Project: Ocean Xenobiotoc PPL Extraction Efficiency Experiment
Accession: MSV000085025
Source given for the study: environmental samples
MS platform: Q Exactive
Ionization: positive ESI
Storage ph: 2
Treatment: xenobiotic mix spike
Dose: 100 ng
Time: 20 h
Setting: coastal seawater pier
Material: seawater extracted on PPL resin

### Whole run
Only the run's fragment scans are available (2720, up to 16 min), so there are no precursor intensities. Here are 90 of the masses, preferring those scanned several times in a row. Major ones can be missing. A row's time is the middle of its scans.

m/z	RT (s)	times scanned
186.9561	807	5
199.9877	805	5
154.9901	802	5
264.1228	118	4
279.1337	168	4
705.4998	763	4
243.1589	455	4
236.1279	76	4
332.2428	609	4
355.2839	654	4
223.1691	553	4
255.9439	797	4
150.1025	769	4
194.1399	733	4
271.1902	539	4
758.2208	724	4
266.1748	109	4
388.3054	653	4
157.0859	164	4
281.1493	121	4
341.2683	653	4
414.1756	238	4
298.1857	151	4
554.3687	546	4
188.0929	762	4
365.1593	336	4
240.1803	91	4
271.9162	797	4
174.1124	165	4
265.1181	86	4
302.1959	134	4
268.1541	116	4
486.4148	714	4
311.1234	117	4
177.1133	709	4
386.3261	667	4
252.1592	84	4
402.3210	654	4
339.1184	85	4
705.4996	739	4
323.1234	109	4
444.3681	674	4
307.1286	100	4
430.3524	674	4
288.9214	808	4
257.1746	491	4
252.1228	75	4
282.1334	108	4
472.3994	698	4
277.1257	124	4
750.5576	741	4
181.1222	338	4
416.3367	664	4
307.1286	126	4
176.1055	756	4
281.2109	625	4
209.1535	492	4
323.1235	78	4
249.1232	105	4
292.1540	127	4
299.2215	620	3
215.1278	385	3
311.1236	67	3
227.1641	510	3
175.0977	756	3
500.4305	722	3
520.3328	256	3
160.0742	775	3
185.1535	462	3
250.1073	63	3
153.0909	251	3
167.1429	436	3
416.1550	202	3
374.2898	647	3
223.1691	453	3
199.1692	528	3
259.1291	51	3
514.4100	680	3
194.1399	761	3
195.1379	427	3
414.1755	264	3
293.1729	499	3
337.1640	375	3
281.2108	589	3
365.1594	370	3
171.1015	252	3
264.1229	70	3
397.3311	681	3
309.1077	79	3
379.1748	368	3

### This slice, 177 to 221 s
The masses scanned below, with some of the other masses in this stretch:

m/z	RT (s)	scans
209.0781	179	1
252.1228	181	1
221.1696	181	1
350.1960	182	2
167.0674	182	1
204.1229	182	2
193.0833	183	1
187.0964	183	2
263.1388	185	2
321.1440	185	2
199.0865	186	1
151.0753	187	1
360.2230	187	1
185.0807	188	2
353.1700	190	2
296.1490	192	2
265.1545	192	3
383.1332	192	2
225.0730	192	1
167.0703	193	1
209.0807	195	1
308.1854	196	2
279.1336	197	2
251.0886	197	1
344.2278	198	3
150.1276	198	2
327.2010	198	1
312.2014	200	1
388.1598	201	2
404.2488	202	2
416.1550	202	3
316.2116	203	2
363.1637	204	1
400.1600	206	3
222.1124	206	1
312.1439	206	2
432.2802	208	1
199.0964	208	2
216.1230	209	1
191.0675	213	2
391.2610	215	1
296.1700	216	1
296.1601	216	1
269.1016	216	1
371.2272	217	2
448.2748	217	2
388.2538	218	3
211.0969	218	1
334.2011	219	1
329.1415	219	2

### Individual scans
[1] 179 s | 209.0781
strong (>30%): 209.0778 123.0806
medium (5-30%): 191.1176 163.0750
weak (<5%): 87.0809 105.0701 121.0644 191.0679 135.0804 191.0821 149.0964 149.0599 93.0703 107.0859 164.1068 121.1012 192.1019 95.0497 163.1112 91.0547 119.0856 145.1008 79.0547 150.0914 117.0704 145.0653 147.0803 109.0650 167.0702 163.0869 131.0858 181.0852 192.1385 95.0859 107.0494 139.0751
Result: Ion C9H14NaO4+, likely [M+Na]+ of C9H14O4; structure open.
Peak assignments: 79.0547: C6H7+ (loss of C3H7NaO4); 87.0809: C5H11O+ (loss of C4H3NaO3); 91.0547: C7H7+; 93.0703: C7H9+ (loss of C2H5NaO4); 95.0497: C6H7O+ (loss of C3H7NaO3); 105.0701: C8H9+; 107.0859: C8H11+ (loss of CH3NaO4); 109.0650: C7H9O+ (loss of C2H5NaO3); 117.0704: C9H9+; 121.0644: C8H9O+; 135.0804: C9H11O+; 149.0599: C9H9O2+; 191.0679: C9H12NaO3+ (loss of H2O); 209.0778: precursor

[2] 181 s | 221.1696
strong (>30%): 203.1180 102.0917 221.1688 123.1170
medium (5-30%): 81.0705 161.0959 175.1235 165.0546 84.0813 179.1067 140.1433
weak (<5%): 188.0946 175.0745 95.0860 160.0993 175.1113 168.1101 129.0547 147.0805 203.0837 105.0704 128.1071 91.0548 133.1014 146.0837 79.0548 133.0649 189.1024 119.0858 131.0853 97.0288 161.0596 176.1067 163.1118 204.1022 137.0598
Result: By mass alone: 102.0917 C5H12NO+.

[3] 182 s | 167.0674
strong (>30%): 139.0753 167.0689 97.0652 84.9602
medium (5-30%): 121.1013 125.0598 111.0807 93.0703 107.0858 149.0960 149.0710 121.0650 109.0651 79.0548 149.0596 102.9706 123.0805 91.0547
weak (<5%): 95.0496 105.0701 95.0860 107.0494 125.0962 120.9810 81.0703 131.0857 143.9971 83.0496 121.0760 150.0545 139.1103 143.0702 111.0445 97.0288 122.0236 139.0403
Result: By mass alone: 125.0598 C7H9O2+, 111.0807 C7H11O+, 97.0652 C6H9O+.

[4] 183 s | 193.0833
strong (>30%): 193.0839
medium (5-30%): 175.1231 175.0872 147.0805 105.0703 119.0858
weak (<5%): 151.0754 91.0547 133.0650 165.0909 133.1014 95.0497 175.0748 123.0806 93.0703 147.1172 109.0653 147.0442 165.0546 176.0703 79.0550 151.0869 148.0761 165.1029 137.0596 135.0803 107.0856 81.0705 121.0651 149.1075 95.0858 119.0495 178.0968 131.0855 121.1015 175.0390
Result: Best ion formula, uncertain: C9H14NaO3+.

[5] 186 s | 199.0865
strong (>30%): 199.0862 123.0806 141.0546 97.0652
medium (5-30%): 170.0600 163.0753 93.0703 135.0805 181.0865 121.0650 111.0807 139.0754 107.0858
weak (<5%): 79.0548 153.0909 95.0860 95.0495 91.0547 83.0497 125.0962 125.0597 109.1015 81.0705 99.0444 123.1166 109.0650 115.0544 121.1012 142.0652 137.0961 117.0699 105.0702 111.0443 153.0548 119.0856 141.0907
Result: Ion C12H11N2O+, likely [M+H]+ of C12H10N2O; structure open.

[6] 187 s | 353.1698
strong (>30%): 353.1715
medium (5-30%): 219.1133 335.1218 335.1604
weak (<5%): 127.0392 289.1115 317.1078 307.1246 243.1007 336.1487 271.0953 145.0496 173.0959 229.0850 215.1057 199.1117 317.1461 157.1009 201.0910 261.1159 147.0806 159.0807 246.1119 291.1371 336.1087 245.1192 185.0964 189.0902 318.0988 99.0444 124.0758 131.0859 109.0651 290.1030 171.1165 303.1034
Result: Best ion formula, uncertain: C17H25N2O6+. This scan alone may not settle the call.
Peak assignments: 99.0444: C5H7O2+; 109.0651: C7H9O+; 124.0758: C7H10NO+; 127.0392: C6H7O3+; 131.0859: C10H11+; 145.0496: C6H9O4+; 147.0806: C10H11O+; 157.1009: C12H13+ (loss of C5H12N2O6); 159.0807: C11H11O+ (loss of C6H14N2O5); 171.1165: C13H15+ (loss of C4H10N2O6); 173.0959: C12H13O+ (loss of C5H12N2O5); 185.0964: C13H13O+ (loss of C4H12N2O5); 199.1117: C14H15O+ (loss of C3H10N2O5); 201.0910: C13H13O2+ (loss of C4H12N2O4); 219.1133: C12H15N2O2+ (loss of C5H10O4); 290.1030: C15H16NO5+; 335.1604: C17H23N2O5+ (loss of H2O); 353.1715: precursor

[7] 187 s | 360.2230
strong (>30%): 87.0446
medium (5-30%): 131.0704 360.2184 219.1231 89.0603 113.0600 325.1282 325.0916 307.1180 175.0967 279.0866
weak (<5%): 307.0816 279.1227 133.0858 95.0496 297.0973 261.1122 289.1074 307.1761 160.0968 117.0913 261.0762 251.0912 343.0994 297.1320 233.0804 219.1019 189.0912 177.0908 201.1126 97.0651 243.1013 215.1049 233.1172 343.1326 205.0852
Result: Best ion formula, uncertain: C14H34NO9+. This ion alone may not settle the call.
Peak assignments: 87.0446: C4H7O2+; 89.0603: C4H9O2+; 95.0496: C6H7O+; 113.0600: C6H9O2+; 131.0704: C6H11O3+; 175.0967: C8H15O4+

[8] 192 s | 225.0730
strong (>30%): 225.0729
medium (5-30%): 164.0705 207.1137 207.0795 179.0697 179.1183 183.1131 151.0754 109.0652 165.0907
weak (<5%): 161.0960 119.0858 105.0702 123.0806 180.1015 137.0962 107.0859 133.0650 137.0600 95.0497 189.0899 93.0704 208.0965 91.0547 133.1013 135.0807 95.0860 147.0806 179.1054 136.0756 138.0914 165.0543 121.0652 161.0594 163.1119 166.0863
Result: Best ion formula, uncertain: C9H14NaO5+. This scan alone may not settle the call.

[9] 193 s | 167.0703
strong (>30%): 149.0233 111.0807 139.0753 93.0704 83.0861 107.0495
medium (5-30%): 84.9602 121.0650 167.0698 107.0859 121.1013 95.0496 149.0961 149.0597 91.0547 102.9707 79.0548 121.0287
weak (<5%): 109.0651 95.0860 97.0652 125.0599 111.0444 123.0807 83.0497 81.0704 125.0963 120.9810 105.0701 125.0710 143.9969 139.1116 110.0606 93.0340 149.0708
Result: Ion formula C9H11O3+; adduct and structure open.
Peak assignments: 79.0548: C6H7+ (loss of C3H4O3); 83.0861: C6H11+ (loss of C3O3); 91.0547: C7H7+ (loss of C2H4O3); 93.0704: C7H9+ (loss of C2H2O3); 95.0496: C6H7O+ (loss of C3H4O2); 95.0860: C7H11+ (loss of C2O3); 97.0652: C6H9O+ (loss of C3H2O2); 107.0495: C7H7O+ (loss of C2H4O2); 109.0651: C7H9O+ (loss of C2H2O2); 111.0807: C7H11O+ (loss of C2O2); 121.0287: C7H5O2+ (loss of C2H6O); 121.0650: C8H9O+ (loss of CH2O2); 139.0753: C8H11O2+ (loss of CO); 149.0597: C9H9O2+ (loss of H2O)

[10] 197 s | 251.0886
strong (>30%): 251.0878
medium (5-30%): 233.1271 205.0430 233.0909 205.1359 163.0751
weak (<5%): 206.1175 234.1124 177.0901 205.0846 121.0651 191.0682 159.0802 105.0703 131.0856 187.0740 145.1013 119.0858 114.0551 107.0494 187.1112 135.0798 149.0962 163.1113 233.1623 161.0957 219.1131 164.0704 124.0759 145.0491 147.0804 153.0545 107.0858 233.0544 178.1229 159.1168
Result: Neutral losses: CH2O2 to 205.0846, C2H4O2 to 191.0682, CH2O2 + H2O to 187.0740. By mass alone: 149.0962 C10H13O+, 121.0651 C8H9O+, 119.0858 C9H11+, 114.0551 C5H8NO2+, 107.0858 C8H11+, 107.0494 C7H7O+, 105.0703 C8H9+.

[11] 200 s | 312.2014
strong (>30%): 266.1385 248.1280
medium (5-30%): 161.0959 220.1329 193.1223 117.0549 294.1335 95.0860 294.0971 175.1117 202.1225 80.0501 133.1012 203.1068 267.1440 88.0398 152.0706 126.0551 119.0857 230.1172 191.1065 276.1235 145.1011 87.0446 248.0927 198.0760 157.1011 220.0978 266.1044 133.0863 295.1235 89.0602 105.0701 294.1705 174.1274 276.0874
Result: Best ion formula, uncertain: C13H30NO7+. This ion alone may not settle the call.

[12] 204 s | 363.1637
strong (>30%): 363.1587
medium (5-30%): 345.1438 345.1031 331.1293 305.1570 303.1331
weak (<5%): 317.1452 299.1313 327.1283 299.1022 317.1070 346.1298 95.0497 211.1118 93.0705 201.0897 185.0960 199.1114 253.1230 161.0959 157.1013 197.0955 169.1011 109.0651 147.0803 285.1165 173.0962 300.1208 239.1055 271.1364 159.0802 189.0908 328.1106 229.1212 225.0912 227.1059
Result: Likely calcium adduct ion: CaC14H31N2O4S+.

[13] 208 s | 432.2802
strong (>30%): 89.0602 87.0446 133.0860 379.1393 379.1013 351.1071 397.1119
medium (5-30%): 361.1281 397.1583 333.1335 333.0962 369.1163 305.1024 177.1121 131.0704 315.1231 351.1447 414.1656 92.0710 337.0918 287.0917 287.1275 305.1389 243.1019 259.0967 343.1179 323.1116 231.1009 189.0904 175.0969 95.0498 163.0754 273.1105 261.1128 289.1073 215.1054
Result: [M+NH4]+ of C18H38O10; probably Nonaethylene glycol, OCCOCCOCCOCCOCCOCCOCCOCCOCCO or a near isomer. Some main peaks are unassigned, so the spectrum may be mixed.

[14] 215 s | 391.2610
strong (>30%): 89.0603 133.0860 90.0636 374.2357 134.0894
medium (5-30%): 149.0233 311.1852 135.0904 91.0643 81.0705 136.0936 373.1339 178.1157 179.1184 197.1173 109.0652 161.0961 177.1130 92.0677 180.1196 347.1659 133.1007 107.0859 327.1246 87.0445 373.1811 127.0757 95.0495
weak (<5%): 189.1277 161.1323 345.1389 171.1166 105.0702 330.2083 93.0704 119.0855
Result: Neutral losses: NH3 to 374.2357. By mass alone: 161.0961 C11H13O+, 149.0233 C8H5O3+, 127.0757 C7H11O2+, 109.0652 C7H9O+, 107.0859 C8H11+, 95.0495 C6H7O+, 89.0603 C4H9O2+, 87.0445 C4H7O2+, 81.0705 C6H9+. Possible markers: 149.0233 (phthalate), 89.0603 (polyethylene glycol unit).

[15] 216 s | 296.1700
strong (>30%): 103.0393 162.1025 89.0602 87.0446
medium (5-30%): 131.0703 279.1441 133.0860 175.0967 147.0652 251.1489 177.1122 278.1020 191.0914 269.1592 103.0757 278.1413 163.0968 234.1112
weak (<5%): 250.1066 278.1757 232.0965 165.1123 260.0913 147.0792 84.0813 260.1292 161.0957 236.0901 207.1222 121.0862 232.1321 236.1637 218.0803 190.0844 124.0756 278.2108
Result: Tentatively 1,4,7,10,13,16-hexaoxacyclooctadecan-2-one, O=C1COCCOCCOCCOCCOCCO1 (C12H22O7, [M+NH4]+).
Possible structures for C12H22O7 [M+NH4]+ (probability): 1,4,7,10,13,16-hexaoxacyclooctadecan-2-one, O=C1COCCOCCOCCOCCOCCO1, p=65%; other, p=35%
Peak assignments: 87.0446: C4H7O2+; 89.0602: C4H9O2+; 103.0393: C4H7O3+ (loss of C8H19NO4); 103.0757: C5H11O2+ (loss of C7H15NO5); 131.0703: C6H11O3+ (loss of C6H15NO4); 147.0652: C6H11O4+ (loss of C6H15NO3); 163.0968: C7H15O4+ (loss of C5H11NO3); 175.0967: C8H15O4+ (loss of C4H11NO3); 177.1122: C8H17O4+ (loss of C4H9NO3); 191.0914: C8H15O5+ (loss of C4H11NO2); 251.1489: C11H23O6+ (loss of CH3NO); 269.1592: C11H25O7+ (loss of HCN); 279.1441: C12H23O7+ (loss of NH3)

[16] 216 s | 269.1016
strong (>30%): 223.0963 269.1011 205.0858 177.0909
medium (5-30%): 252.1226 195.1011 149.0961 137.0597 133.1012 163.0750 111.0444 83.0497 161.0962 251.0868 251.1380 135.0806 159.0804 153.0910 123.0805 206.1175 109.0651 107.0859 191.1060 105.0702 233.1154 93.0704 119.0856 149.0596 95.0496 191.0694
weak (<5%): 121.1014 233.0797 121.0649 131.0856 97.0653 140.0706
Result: Ion C13H17O6+, likely [M+H]+ of C13H16O6; structure open.
Peak assignments: 83.0497: C5H7O+ (loss of C8H10O5); 93.0704: C7H9+ (loss of C6H8O6); 95.0496: C6H7O+ (loss of C7H10O5); 97.0653: C6H9O+ (loss of C7H8O5); 105.0702: C8H9+ (loss of C5H8O6); 107.0859: C8H11+ (loss of C5H6O6); 109.0651: C7H9O+ (loss of C6H8O5); 111.0444: C6H7O2+ (loss of C7H10O4); 119.0856: C9H11+ (loss of C4H6O6); 121.0649: C8H9O+ (loss of C5H8O5); 131.0856: C10H11+ (loss of C3H6O6); 135.0806: C9H11O+ (loss of C4H6O5); 137.0597: C8H9O2+ (loss of C5H8O4); 149.0596: C9H9O2+ (loss of C4H8O4); 149.0961: C10H13O+ (loss of C3H4O5); 153.0910: C9H13O2+ (loss of C4H4O4); 159.0804: C11H11O+ (loss of C2H6O5); 161.0962: C11H13O+ (loss of C2H4O5); 163.0750: C10H11O2+ (loss of C3H6O4); 177.0909: C11H13O2+ (loss of C2H4O4); 195.1011: C11H15O3+ (loss of C2H2O3); 205.0858: C12H13O3+ (loss of CH2O2 + H2O); 223.0963: C12H15O4+ (loss of CH2O2); 269.1011: precursor

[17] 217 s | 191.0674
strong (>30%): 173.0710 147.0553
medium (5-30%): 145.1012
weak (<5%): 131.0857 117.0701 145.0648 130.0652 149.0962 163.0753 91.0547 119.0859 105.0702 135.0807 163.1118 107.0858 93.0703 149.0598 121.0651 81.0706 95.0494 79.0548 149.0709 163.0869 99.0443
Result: By mass alone: 147.0553 C8H7N2O+.

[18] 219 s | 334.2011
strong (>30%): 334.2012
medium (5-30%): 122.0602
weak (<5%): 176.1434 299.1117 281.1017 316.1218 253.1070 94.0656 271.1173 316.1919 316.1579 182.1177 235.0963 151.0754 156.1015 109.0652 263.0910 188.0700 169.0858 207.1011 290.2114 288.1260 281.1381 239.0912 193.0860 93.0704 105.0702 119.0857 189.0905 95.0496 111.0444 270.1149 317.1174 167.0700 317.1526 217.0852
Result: Best ion formula, uncertain: C19H28NO4+.
Peak assignments: 93.0704: C7H9+; 94.0656: C6H8N+; 95.0496: C6H7O+; 105.0702: C8H9+; 109.0652: C7H9O+; 111.0444: C6H7O2+; 119.0857: C9H11+; 122.0602: C7H8NO+; 151.0754: C9H11O2+ (loss of C10H17NO2); 156.1015: C8H14NO2+ (loss of C11H14O2); 167.0700: C9H11O3+ (loss of C10H17NO); 169.0858: C9H13O3+ (loss of C10H15NO); 176.1434: C12H18N+ (loss of C7H10O4); 182.1177: C10H16NO2+ (loss of C9H12O2); 189.0905: C12H13O2+ (loss of C7H15NO2); 193.0860: C11H13O3+ (loss of C8H15NO); 207.1011: C12H15O3+ (loss of C7H13NO); 235.0963: C13H15O4+ (loss of C6H13N); 290.2114: C18H28NO2+ (loss of CO2); 316.1919: C19H26NO3+ (loss of H2O); 334.2012: precursor

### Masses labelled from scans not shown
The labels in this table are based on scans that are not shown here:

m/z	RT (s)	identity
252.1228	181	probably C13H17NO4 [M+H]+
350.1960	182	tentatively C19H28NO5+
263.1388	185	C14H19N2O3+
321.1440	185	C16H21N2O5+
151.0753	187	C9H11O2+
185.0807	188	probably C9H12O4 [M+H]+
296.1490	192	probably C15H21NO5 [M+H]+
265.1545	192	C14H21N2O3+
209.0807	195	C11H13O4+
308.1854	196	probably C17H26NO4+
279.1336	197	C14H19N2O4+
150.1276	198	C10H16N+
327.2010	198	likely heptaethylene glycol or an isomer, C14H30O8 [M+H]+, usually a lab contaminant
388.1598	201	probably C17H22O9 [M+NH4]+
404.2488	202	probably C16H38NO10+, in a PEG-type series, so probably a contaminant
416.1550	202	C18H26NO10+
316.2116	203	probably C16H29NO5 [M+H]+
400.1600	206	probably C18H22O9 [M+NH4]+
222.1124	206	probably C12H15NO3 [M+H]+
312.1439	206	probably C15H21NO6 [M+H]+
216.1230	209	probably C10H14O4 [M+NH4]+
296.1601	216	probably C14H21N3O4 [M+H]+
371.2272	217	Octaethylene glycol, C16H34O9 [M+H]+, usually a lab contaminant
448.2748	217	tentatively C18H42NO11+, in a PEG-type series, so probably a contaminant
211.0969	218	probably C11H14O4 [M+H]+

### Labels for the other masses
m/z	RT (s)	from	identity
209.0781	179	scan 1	probably C9H14O4 [M+Na]+
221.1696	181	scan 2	unlabelled
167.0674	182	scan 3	unlabelled
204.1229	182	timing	probably [M+NH4]+ of the molecule that gives 209.0781 (C9H14O4)
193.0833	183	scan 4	tentatively C9H14NaO3+
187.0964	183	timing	probably [M+H]+ of the molecule that gives 209.0781 (C9H14O4)
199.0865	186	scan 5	probably C12H10N2O [M+H]+
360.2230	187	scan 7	tentatively C14H34NO9+, in a PEG-type series, so probably a contaminant
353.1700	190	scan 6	tentatively C17H25N2O6+
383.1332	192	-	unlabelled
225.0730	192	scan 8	tentatively C9H14NaO5+
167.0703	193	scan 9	C9H11O3+
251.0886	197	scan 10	unlabelled
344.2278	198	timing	probably [M+NH4]+ of the molecule that gives 327.2010 (likely heptaethylene glycol or an isomer), usually a lab contaminant
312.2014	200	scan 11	tentatively C13H30NO7+
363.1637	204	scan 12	probably a calcium adduct ion
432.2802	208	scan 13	likely Nonaethylene glycol or an isomer, C18H38O10 [M+NH4]+ (the spectrum may be mixed), usually a lab contaminant
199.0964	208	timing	probably [M+H]+ of the molecule that gives 216.1230 (C10H14O4)
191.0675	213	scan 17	unlabelled
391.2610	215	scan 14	unlabelled
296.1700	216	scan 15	tentatively 1,4,7,10,13,16-hexaoxacyclooctadecan-2-one, C12H22O7 [M+NH4]+, usually a lab contaminant
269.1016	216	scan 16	probably C13H16O6 [M+H]+
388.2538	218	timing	probably [M+NH4]+ of the molecule that gives 371.2272 (Octaethylene glycol), usually a lab contaminant
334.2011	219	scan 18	tentatively C19H28NO4+
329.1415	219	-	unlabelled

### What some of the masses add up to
- At 179 s, 3 masses probably come from one molecule, C9H14O4: 209.0781 [M+Na]+, 187.0964 [M+H]+ and 204.1229 [M+NH4]+.
- At 198 s, 2 masses probably come from one molecule, likely heptaethylene glycol or an isomer (C14H30O8), usually a lab contaminant: 327.2010 [M+H]+ and 344.2278 [M+NH4]+.
- At 209 s, 2 masses probably come from one molecule, C10H14O4: 216.1230 [M+NH4]+ and 199.0964 [M+H]+.
- At 217 s, 2 masses probably come from one molecule, Octaethylene glycol (C16H34O9), usually a lab contaminant: 371.2272 [M+H]+ and 388.2538 [M+NH4]+.